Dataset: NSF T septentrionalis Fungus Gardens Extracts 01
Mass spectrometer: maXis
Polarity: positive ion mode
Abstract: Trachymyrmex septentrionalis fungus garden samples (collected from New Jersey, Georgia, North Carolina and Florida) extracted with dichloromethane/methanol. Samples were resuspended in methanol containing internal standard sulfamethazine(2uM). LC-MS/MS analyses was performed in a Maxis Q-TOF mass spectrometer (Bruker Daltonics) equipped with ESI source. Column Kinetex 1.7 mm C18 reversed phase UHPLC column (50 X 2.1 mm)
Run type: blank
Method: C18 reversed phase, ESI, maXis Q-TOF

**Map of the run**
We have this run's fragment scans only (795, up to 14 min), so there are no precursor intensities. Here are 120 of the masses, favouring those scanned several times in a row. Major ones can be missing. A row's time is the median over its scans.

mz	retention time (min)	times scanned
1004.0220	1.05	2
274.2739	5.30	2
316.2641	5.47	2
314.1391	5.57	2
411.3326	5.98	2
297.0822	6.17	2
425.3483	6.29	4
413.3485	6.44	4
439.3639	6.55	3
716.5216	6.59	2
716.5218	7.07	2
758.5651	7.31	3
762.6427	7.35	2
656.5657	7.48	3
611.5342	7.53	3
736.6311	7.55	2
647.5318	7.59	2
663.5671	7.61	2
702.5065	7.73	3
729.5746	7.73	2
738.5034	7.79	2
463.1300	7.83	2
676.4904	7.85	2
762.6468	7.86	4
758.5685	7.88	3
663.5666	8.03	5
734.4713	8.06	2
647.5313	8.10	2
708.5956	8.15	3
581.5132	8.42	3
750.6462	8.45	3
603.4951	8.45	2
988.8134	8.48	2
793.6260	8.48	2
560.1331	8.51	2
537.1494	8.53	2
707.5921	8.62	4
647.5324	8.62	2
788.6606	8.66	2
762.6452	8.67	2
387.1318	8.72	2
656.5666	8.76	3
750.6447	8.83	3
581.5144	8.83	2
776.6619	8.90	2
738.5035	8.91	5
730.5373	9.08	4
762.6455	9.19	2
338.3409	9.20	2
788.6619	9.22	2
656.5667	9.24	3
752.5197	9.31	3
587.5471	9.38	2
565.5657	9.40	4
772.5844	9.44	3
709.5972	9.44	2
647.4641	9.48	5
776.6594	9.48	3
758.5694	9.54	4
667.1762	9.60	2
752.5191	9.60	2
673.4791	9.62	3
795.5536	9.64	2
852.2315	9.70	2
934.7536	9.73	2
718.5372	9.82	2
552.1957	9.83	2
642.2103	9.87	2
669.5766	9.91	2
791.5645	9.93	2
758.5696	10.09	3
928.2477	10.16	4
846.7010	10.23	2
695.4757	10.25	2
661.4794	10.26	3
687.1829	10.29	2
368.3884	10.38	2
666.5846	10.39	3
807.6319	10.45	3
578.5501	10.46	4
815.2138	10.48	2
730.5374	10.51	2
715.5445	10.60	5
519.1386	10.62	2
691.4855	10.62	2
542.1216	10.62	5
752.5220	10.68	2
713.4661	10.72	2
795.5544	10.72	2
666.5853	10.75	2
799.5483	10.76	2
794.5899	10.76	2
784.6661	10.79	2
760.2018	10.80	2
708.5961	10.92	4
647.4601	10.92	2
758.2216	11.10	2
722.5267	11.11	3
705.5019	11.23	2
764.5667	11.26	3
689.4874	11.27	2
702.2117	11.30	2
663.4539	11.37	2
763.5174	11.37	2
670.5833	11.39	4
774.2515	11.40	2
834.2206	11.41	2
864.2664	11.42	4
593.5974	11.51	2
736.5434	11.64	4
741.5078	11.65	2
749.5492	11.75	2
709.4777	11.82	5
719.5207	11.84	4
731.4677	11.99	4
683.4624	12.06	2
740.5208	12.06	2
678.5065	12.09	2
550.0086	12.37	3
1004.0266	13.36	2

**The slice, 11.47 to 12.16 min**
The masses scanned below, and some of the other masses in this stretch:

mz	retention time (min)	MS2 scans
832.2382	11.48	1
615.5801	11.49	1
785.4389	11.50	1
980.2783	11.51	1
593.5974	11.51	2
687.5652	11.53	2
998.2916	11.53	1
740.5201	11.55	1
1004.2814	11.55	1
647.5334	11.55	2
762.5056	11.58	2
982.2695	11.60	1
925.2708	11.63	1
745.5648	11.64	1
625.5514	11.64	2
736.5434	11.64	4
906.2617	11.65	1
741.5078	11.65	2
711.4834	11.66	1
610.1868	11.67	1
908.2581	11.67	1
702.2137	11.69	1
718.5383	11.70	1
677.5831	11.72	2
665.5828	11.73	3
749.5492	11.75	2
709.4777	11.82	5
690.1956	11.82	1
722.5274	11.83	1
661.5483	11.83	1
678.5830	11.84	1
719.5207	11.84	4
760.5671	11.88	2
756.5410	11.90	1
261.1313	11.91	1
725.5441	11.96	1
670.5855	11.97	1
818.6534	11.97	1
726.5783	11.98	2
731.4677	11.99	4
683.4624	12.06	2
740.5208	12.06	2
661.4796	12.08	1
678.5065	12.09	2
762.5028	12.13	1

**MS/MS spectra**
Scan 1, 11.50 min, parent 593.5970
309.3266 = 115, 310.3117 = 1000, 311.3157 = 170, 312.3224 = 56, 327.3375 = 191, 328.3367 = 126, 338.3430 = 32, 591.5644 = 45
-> The ion is C38H77N2O2+. A better scan would help confirm this.

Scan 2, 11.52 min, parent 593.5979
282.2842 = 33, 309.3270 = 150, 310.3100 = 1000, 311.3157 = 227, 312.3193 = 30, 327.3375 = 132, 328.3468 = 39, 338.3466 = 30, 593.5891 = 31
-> C38H77N2O2+; most likely C38H76N2O2 as [M+H]+. No structure assigned. A better scan would help confirm this.
Possible structures for C38H76N2O2 [M+H]+ (probability): 35% CCCCCCCCCCCCCCCCCC(=O)NCCNC(=O)CCCCCCCCCCCCCCCCC; 4% CC(C)CCCCCCCCCCCCCCC(=O)NCCNC(=O)CCCCCCCCCCCCCCC(C)C; 61% not listed
Fragment ions: 309.3270: C20H41N2+; 310.3100: C20H40NO+; 327.3375: C20H43N2O+

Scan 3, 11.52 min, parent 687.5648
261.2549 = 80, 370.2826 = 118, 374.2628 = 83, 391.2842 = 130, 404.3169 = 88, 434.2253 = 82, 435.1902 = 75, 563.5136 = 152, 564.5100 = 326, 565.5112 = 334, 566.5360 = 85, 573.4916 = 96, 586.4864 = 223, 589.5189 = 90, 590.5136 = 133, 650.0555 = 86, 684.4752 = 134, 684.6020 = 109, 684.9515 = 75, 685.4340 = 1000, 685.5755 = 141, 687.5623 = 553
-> Tentative composition C40H76N2NaO5+. Another ion of the same compound would help confirm this.

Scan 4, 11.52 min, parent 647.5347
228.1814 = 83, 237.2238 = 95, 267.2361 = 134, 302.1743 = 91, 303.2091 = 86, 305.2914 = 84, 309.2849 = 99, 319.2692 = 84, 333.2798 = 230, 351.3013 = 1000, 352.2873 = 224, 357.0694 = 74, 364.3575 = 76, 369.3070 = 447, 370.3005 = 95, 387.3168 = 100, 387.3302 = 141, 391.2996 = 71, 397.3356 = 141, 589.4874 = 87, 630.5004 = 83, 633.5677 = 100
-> Tentative composition C39H71N2O5+.
Possible structures for C39H70N2O5 [M+H]+ (probability): 18% CCC=CCC=CCC=CCCCCCCCC(=O)OC(CCCCCCCC)CCCCCCC(=O)NC(CCCN)C(=O)O; 82% not listed
Fragment ions: 302.1743: C18H24NO3+; 303.2091: C23H27+; 333.2798: C22H37O2+; 351.3013: C21H39N2O2+; 352.2873: C24H36N2+•; 364.3575: C24H46NO+

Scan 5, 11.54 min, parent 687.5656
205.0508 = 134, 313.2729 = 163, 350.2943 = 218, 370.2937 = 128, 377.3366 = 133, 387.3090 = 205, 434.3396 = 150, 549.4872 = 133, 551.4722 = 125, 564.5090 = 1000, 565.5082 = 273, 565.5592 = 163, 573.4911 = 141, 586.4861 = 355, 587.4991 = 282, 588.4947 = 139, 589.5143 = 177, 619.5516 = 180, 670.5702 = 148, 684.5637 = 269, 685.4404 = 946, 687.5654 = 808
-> Tentative composition C40H76N2NaO5+. Another ion of the same compound would help confirm this.

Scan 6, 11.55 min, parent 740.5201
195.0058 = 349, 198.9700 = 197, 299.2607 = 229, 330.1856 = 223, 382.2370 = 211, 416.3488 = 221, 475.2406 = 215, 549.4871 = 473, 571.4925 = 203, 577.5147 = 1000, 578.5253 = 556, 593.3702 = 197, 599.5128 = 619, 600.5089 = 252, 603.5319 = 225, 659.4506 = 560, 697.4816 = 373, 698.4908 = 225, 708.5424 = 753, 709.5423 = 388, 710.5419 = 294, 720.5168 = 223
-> Tentative composition C41H75NO8P+.

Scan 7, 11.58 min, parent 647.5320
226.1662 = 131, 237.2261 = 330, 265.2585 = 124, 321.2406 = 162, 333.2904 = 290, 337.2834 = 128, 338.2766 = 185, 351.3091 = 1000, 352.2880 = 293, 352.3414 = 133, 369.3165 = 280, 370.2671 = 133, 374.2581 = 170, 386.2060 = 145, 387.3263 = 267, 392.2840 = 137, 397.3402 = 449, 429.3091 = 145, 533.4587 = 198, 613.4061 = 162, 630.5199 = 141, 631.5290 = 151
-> Tentative composition C39H71N2O5+. A better scan would help confirm this.

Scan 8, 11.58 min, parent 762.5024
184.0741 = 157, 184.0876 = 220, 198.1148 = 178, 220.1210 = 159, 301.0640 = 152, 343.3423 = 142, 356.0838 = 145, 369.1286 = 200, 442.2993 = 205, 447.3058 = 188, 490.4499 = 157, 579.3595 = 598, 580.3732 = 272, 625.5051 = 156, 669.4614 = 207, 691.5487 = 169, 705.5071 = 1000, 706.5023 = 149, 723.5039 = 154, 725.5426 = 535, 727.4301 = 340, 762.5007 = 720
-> Tentative composition C41H74NNaO8P+. Another ion of the same compound would help confirm this.

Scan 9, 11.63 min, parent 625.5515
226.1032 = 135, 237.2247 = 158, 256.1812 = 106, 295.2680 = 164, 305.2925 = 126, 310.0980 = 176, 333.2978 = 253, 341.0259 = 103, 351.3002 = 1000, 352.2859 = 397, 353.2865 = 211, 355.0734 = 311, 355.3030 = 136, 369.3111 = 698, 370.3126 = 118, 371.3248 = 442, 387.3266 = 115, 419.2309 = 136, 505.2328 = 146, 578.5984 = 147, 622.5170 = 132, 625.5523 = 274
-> C37H73N2O5+; most likely C37H72N2O5 as [M+H]+. No structure assigned.
Possible structures for C37H72N2O5 [M+H]+ (probability): 20% CCCCCCCCCCCCCCCC(=O)OC(CCCCCCCCCCCCC)CC(=O)NC(CCCN)C(=O)O; 14% CCCCCCCCCCCCCCCC(=O)OC(CCCCCCCC)CCCCCCC(=O)NC(CCCN)C(=O)O; 66% not listed
Fragment ions: 256.1812: C18H24O+•; 351.3002: C21H39N2O2+; 352.2859: C21H38NO3+; 369.3111: C21H41N2O3+; 371.3248: C21H43N2O3+; 625.5523: precursor

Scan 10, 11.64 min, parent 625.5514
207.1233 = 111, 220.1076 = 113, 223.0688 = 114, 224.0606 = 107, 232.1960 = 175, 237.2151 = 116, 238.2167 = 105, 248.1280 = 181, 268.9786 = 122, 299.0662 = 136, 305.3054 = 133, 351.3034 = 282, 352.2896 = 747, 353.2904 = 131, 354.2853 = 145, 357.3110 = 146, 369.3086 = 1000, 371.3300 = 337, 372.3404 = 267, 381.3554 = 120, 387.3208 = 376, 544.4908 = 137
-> C37H73N2O5+; most likely C37H72N2O5 as [M+H]+. No structure assigned.

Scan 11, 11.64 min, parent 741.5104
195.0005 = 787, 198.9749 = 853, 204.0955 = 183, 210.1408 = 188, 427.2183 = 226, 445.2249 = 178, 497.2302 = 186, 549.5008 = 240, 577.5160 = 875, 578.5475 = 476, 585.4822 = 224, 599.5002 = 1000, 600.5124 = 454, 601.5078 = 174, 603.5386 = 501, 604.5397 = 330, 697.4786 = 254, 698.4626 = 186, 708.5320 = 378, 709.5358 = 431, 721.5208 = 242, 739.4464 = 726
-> Tentative composition C38H75N2NaO8P+. Another ion of the same compound would help confirm this.
Fragment ions: 198.9749: C2H4N2O7P+; 600.5124: C35H71NO4P+; 697.4786: C37H71NaO8P+ loss of CH4N2

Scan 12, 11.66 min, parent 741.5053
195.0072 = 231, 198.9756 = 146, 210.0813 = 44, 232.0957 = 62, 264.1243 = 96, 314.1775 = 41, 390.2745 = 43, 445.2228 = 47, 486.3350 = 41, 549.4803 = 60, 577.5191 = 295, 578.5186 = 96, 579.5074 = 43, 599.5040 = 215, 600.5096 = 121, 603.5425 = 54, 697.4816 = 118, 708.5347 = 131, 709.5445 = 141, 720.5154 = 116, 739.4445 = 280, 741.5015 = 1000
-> Tentative composition C39H75NaO9P+. Another ion of the same compound would help confirm this.

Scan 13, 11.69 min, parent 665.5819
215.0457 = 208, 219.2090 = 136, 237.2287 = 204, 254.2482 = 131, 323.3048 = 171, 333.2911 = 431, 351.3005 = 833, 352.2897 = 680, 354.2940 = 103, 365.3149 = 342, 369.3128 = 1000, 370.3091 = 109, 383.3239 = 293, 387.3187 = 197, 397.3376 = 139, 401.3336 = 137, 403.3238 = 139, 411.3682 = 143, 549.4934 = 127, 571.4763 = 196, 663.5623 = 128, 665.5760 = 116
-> Tentative composition C40H77N2O5+.

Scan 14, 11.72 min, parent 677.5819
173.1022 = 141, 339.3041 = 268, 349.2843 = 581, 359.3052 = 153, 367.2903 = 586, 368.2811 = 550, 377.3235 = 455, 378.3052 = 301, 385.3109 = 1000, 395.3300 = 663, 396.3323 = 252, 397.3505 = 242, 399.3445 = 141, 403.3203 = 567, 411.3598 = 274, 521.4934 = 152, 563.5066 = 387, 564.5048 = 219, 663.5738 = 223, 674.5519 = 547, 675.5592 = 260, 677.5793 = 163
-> The ion is C41H77N2O5+. A better scan would help confirm this.

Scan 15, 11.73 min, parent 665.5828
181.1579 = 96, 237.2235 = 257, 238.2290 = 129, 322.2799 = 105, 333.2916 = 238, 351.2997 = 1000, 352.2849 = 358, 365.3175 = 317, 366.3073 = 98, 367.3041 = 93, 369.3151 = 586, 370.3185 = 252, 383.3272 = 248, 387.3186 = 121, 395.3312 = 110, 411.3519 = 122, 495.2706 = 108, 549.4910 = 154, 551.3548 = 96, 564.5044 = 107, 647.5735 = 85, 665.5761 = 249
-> Tentative composition C40H77N2O5+.
Possible structures for C40H76N2O5 [M+H]+ (probability): 5% CCCCCCCCCC=CCCCCCCCC(=O)OC(CCCCCCCC)CCCCCCC(=O)NC(CCCN)C(=O)O; 5% CCCCCCCCCCCCCC(CC(=O)NC(CCCN)C(=O)O)OC(=O)CCCCCCCCCC1CC1CCCCCC; 90% not listed
Fragment ions: 181.1579: C12H21O+; 351.2997: C21H39N2O2+; 352.2849: C21H38NO3+; 365.3175: C22H41N2O2+; 383.3272: C22H43N2O3+; 549.4910: C38H63NO+•; 647.5735: C40H75N2O4+ loss of H2O; 665.5761: precursor

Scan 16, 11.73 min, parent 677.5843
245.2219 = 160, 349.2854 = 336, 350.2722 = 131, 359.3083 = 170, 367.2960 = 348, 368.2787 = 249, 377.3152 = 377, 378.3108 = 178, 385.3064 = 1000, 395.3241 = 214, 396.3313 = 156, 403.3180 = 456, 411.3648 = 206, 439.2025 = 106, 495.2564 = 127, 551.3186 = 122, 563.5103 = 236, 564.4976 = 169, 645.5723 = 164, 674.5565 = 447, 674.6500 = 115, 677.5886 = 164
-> Tentative composition C46H77O3+. A better scan would help confirm this.

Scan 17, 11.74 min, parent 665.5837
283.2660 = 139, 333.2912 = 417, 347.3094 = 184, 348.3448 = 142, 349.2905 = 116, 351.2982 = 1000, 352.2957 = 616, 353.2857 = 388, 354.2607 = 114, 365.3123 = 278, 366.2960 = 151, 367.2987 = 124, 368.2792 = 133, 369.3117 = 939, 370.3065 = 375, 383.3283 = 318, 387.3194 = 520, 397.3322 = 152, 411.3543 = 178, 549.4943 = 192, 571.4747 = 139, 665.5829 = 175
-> Tentative composition C40H77N2O5+. A better scan would help confirm this.

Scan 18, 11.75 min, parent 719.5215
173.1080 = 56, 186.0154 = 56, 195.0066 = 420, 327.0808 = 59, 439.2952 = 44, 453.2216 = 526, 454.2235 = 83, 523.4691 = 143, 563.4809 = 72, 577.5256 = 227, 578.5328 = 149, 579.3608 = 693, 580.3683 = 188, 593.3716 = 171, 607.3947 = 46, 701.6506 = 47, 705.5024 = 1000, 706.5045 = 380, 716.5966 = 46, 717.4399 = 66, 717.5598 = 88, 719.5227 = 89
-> The ion is C39H76O9P+. A better scan would help confirm this.

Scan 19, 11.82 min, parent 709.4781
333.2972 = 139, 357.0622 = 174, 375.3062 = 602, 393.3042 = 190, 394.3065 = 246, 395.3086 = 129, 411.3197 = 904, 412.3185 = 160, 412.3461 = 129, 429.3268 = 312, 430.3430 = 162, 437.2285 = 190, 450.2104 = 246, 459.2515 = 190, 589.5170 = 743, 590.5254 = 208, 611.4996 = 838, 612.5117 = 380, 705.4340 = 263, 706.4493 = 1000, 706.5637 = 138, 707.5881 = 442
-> Tentative composition C38H71NaO8P+.

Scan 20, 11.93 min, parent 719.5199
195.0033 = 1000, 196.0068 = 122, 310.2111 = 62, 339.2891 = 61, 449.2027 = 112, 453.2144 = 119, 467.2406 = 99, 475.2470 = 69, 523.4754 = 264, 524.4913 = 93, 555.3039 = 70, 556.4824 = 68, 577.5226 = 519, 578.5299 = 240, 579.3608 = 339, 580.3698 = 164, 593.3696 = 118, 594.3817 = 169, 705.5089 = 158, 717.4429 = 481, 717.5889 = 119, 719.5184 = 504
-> Tentative composition C39H76O9P+. A better scan would help confirm this.

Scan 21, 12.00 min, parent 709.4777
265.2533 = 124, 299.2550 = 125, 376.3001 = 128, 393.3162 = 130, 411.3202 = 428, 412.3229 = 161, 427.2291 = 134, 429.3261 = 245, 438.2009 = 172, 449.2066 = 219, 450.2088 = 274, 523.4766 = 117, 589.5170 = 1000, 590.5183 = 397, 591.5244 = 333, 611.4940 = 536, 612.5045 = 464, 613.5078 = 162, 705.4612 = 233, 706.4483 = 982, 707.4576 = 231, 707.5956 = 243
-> Tentative composition C38H71NaO8P+. A better scan would help confirm this.

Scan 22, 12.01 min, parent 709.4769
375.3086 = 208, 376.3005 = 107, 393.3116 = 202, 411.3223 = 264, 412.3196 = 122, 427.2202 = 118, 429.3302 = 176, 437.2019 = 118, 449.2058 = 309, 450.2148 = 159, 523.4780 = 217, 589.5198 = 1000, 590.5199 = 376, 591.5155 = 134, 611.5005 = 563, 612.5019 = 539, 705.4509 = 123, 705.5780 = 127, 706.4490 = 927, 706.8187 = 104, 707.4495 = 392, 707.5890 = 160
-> Tentative composition C38H71NaO8P+. A better scan would help confirm this.

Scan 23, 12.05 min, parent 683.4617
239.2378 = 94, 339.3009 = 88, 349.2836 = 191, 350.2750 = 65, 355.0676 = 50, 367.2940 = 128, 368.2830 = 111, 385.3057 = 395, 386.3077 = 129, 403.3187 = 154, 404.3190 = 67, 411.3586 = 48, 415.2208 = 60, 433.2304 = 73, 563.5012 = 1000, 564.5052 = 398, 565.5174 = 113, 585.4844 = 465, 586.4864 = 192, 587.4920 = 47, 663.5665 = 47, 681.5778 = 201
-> Lipid PA 33:1 (C36H69O8P, [M+Na]+); chains and positions are not fixed.
Fragment ions: 239.2378: C16H31O+; 385.3057: C24H42NaO2+; 411.3586: C27H48NaO+; 415.2208: C19H37NaO6P+; 433.2304: C19H39NaO7P+; 563.5012: C34H68NaO4+; 585.4844: C36H66NaO4+ loss of H3PO4

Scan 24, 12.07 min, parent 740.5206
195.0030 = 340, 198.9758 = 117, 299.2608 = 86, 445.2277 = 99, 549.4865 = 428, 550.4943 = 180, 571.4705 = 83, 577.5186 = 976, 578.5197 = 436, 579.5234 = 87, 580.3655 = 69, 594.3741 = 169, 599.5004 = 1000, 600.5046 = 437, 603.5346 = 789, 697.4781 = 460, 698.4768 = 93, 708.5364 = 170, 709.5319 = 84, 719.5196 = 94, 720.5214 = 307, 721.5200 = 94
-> Probably PE 36:4, C41H74NO8P, as [M+H]+.
Fragment ions: 549.4865: C35H65O4+; 550.4943: C31H69NO4P+; 571.4705: C37H63O4+; 577.5186: C37H69O4+; 599.5004: C39H67O4+; 603.5346: C39H71O4+; 697.4781: C39H70O8P+ loss of C2H5N; 698.4768: C38H69NO8P+ loss of C3H6

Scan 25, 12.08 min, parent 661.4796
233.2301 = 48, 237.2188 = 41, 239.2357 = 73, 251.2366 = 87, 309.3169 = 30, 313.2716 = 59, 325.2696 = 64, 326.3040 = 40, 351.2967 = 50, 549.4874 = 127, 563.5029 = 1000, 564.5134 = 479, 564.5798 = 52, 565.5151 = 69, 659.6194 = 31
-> Elutes with scan 23, and together they fit one molecule, C36H69O8P, as [M+Na]+ there and [M+H]+ here. Probably PA 33:1, C36H69O8P, as [M+H]+.
Fragment ions: 239.2357: C16H31O+; 251.2366: C17H31O+; 549.4874: C35H65O4+; 563.5029: C36H67O4+ loss of H3PO4

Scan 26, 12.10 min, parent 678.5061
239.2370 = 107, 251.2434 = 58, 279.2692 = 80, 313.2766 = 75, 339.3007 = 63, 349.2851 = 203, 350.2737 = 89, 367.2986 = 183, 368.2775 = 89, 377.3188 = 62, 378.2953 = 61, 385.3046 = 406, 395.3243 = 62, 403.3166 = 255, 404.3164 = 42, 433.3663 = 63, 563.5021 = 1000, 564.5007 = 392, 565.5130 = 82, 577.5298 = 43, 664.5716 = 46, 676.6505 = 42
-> Elutes with scan 23, and together they fit one molecule, C36H69O8P, as [M+Na]+ there and [M+NH4]+ here. So this ion is probably C36H73NO8P+.
Fragment ions: 239.2370: C16H31O+; 279.2692: C19H35O+; 349.2851: C19H42O3P+; 368.2775: C21H38NO4+; 377.3188: C21H46O3P+; 564.5007: C35H66NO4+

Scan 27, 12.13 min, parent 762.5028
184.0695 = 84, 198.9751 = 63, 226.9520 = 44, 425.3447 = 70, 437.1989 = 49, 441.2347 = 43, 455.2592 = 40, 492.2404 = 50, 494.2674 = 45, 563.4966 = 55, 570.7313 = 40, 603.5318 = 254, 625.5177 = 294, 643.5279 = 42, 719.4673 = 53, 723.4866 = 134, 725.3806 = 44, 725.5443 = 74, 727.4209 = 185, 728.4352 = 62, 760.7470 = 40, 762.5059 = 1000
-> Comes out with scan 24, and together they fit one molecule, C41H74NO8P, as [M+H]+ there and [M+Na]+ here. Probably PE 36:4, C41H74NO8P, as [M+Na]+.

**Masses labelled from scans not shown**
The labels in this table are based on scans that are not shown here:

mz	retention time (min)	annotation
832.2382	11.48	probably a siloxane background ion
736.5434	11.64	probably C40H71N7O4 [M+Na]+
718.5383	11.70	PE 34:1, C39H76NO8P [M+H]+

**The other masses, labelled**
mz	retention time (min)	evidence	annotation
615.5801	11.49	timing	probably [M+Na]+ of the molecule that gives 593.5974 (C38H76N2O2)
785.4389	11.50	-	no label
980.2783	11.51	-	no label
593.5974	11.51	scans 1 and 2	probably C38H76N2O2 [M+H]+
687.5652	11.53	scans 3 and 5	tentatively C40H76N2NaO5+
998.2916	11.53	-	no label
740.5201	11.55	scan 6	tentatively C41H75NO8P+
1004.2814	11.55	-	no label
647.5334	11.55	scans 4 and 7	tentatively C39H71N2O5+
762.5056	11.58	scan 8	tentatively C41H74NNaO8P+
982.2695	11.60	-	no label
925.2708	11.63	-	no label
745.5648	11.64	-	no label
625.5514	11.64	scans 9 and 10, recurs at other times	probably C37H72N2O5 [M+H]+ (perhaps background, or a peak's tail)
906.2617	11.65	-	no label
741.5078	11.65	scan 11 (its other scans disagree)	tentatively C38H75N2NaO8P+
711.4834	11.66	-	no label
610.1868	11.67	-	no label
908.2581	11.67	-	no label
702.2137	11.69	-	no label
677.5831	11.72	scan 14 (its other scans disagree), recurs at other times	probably C41H77N2O5+ (perhaps background, or a peak's tail)
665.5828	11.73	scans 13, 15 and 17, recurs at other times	tentatively C40H77N2O5+ (perhaps background, or a peak's tail)
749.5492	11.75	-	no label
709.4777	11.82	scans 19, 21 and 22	tentatively C38H71NaO8P+
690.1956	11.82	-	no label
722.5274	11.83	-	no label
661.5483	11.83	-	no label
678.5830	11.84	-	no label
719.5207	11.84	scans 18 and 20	probably C39H76O9P+
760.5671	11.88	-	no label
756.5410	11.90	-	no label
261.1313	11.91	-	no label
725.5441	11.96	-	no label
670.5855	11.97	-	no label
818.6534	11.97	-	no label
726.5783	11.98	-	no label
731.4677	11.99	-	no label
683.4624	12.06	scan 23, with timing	probably [M+Na]+ of the molecule that gives 661.4796 (likely PA 33:1)
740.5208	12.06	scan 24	likely PE 36:4, C41H74NO8P [M+H]+
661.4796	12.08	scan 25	likely PA 33:1, C36H69O8P [M+H]+
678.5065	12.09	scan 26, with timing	probably [M+NH4]+ of the molecule that gives 661.4796 (likely PA 33:1)
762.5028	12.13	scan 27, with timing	probably [M+Na]+ of the molecule that gives 740.5208 (likely PE 36:4)

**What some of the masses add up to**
- At 11.51 min, 2 masses probably come from one molecule, C38H76N2O2: 593.5974 [M+H]+ and 615.5801 [M+Na]+.
- At 12.06 min, 2 masses probably come from one molecule, likely PE 36:4 (C41H74NO8P): 740.5208 [M+H]+ and 762.5028 [M+Na]+.
- At 12.08 min, 3 masses probably come from one molecule, likely PA 33:1 (C36H69O8P): 661.4796 [M+H]+, 683.4624 [M+Na]+ and 678.5065 [M+NH4]+.